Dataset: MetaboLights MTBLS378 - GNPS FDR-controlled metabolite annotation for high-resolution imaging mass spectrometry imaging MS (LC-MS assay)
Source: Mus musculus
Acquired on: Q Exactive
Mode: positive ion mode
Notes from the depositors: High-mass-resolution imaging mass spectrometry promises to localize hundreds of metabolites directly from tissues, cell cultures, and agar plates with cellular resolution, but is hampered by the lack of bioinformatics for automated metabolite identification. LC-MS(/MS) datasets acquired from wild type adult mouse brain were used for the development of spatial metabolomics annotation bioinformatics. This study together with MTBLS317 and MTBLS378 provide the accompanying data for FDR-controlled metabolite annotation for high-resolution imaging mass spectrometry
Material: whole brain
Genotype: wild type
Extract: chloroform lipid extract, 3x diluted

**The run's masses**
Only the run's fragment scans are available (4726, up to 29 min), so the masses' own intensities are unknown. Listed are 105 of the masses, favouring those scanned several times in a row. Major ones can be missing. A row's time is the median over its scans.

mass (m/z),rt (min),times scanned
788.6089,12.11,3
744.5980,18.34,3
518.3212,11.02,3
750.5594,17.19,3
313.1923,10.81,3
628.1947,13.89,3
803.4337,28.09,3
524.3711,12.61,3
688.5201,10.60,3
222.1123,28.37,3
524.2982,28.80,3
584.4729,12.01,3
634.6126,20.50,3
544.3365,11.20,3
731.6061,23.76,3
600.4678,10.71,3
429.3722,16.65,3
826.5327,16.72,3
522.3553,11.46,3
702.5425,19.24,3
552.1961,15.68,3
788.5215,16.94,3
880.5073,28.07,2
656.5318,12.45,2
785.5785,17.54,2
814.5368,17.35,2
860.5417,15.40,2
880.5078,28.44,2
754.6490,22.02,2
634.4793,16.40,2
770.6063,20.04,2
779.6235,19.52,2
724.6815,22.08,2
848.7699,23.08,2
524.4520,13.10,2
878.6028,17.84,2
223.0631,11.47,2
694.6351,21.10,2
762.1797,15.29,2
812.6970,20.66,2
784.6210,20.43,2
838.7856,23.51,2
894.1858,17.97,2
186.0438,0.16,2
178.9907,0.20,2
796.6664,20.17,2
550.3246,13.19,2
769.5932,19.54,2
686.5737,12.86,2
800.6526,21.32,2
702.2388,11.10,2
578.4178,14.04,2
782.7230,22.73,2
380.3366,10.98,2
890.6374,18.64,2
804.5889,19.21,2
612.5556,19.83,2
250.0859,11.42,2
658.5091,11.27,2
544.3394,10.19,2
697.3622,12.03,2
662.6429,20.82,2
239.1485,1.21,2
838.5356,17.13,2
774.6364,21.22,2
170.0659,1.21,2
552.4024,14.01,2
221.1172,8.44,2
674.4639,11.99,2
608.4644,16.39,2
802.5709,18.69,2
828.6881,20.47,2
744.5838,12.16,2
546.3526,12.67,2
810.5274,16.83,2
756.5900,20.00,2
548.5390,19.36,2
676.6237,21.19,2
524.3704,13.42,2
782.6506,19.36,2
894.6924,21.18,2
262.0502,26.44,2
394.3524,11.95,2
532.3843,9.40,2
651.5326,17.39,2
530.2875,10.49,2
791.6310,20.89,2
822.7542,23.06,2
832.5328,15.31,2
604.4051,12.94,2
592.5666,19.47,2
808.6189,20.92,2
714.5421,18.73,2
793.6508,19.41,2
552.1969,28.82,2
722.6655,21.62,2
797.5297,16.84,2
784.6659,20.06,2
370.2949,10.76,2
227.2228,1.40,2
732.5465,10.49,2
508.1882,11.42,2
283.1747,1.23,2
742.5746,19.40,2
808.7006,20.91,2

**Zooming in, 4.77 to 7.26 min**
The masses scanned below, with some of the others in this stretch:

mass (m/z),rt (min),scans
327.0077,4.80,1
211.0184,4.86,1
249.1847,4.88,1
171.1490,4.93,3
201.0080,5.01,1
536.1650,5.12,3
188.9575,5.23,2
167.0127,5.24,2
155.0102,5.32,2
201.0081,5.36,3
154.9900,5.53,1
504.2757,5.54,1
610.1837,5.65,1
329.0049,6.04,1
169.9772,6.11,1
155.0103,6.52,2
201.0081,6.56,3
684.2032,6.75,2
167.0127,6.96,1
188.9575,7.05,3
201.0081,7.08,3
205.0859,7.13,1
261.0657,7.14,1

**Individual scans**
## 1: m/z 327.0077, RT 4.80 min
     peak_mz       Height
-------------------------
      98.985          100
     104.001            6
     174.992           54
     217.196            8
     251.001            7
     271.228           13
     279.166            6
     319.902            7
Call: Best ion formula, uncertain: C9H19Cl3O4P+.

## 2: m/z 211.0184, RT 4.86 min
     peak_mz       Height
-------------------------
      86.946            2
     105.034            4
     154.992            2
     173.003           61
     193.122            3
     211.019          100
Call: Candidate ion formulas, none certain: C6H12O4PS+, score 0.10.

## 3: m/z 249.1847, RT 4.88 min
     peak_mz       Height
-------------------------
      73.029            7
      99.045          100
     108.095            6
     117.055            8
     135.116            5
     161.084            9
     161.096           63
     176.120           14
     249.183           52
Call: Candidate ion formulas, none certain: C16H25O2+, score 0.85. If C16H25O2+: assigned product ions: 161.096 C11H13O+, 135.116 C10H15+, 99.045 C5H7O2+, 73.029 C3H5O2+.

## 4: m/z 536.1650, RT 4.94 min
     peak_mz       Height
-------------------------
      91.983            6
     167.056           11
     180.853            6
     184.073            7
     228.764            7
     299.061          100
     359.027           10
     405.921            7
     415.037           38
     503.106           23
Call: Likely siloxane background ion.

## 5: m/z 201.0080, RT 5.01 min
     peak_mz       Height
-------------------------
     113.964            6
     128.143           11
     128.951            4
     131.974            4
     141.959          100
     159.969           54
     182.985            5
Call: Likely inorganic or metal-containing ion.

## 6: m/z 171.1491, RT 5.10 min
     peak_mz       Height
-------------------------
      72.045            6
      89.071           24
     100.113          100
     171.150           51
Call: Likely formula C9H18N2O ([M+H]+, ion C9H19N2O+).

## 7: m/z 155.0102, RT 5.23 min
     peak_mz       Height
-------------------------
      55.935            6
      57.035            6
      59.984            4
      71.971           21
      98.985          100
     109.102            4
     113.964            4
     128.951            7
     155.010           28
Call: Best ion formula, uncertain: C3H8O5P+. This spectrum alone may not be enough to confirm it.
Candidates, with the chance of each: Glycerol 3-phosphate, O=P(O)(O)OCC(O)CO as [M+H-H2O]+ 0.22; hydroxyacetone phosphate, CC(=O)COP(=O)(O)O as [M+H]+ 0.03; not listed 0.75

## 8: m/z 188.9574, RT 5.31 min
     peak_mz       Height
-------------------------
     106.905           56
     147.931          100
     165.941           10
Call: Likely inorganic or metal-containing ion.

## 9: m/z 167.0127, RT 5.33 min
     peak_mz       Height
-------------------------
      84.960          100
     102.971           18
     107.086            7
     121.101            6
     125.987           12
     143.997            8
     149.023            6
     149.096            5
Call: Likely inorganic or metal-containing ion. This scan alone may not settle the call.

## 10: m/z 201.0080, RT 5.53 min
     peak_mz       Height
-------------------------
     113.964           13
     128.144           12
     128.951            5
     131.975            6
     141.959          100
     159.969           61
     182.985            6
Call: Likely inorganic or metal-containing ion.

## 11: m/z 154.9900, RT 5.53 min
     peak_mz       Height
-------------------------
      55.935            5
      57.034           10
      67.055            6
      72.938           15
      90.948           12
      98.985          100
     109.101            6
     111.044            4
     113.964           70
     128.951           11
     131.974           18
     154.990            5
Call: Likely inorganic or metal-containing ion.

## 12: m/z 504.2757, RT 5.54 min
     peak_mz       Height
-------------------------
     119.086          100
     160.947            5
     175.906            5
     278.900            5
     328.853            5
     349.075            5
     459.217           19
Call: Mass differences fit C2H7N to 459.217. Small ions: 119.086 C9H11+. Candidate ion formulas, none certain: C31H38NO5+, score 0.16.

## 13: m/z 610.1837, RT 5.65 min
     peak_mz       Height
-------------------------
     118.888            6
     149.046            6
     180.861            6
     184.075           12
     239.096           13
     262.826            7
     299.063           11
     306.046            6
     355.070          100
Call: Likely siloxane background ion.

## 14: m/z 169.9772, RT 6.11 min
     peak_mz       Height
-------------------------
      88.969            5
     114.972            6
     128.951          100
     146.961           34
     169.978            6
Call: Likely inorganic or metal-containing ion.

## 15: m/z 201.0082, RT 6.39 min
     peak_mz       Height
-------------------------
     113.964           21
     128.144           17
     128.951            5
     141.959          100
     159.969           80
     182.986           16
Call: Likely inorganic or metal-containing ion.

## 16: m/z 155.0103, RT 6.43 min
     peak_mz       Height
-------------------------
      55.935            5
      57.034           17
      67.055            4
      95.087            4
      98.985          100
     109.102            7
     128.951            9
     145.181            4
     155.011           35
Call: Mass differences fit H3PO4 to 57.034. The ion is C3H8O5P+. This scan alone may not settle the call.

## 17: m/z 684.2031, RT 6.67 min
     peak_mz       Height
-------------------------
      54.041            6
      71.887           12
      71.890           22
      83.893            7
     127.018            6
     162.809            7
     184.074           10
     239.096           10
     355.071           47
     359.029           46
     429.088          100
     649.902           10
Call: Likely siloxane background ion.

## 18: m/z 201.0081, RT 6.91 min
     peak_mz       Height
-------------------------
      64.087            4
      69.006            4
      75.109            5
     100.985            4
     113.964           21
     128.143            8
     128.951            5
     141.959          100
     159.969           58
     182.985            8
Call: Likely inorganic or metal-containing ion.

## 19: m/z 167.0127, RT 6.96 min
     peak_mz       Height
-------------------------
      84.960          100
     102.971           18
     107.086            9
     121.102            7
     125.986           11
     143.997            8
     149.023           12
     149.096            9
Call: Likely inorganic or metal-containing ion. This scan alone may not settle the call.

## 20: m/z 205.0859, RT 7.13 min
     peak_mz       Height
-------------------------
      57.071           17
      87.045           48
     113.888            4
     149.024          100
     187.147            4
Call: Mass differences fit C4H8 to 149.024. Assigned ions: 149.024 C8H5O3+, 87.045 C4H7O2+, 57.071 C4H9+. [M+H-H2O]+ of C12H14O4; probably Monobutyl phthalate, CCCCOC(=O)c1ccccc1C(=O)O or a near isomer.
Candidates for C12H14O4 [M+H-H2O]+, with the chance of each: Monobutyl phthalate, CCCCOC(=O)c1ccccc1C(=O)O 0.33; not listed 0.67

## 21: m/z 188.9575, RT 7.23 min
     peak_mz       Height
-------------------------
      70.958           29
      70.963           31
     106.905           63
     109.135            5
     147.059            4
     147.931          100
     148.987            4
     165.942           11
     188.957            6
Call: Likely inorganic or metal-containing ion.

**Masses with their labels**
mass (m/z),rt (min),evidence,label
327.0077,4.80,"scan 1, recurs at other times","tentatively C9H19Cl3O4P+ (perhaps background, or a peak's tail)"
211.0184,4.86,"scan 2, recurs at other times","no label (perhaps background, or a peak's tail)"
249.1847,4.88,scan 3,no label
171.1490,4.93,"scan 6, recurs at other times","probably C9H18N2O [M+H]+ (perhaps background, or a peak's tail)"
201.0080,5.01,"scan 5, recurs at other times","probably an inorganic or metal-containing ion (perhaps background, or a peak's tail)"
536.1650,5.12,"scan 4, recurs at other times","probably a siloxane background ion (perhaps background, or a peak's tail)"
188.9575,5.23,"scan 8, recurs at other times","probably an inorganic or metal-containing ion (perhaps background, or a peak's tail)"
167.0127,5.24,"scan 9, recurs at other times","probably an inorganic or metal-containing ion (perhaps background, or a peak's tail)"
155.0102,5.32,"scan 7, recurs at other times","tentatively C3H8O5P+ (perhaps background, or a peak's tail)"
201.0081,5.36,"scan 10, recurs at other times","probably an inorganic or metal-containing ion (perhaps background, or a peak's tail)"
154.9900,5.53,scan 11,probably an inorganic or metal-containing ion
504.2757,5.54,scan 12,no label
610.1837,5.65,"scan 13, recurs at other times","probably a siloxane background ion (perhaps background, or a peak's tail)"
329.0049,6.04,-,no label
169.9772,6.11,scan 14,probably an inorganic or metal-containing ion
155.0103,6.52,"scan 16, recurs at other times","probably C3H8O5P+ (perhaps background, or a peak's tail)"
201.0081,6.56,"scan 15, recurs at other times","probably an inorganic or metal-containing ion (perhaps background, or a peak's tail)"
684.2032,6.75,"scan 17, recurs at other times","probably a siloxane background ion (perhaps background, or a peak's tail)"
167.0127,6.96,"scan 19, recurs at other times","probably an inorganic or metal-containing ion (perhaps background, or a peak's tail)"
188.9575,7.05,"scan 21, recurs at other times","probably an inorganic or metal-containing ion (perhaps background, or a peak's tail)"
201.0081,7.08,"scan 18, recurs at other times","probably an inorganic or metal-containing ion (perhaps background, or a peak's tail)"
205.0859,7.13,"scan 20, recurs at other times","likely Monobutyl phthalate or an isomer, C12H14O4 [M+H-H2O]+, usually a lab contaminant (perhaps background, or a peak's tail)"
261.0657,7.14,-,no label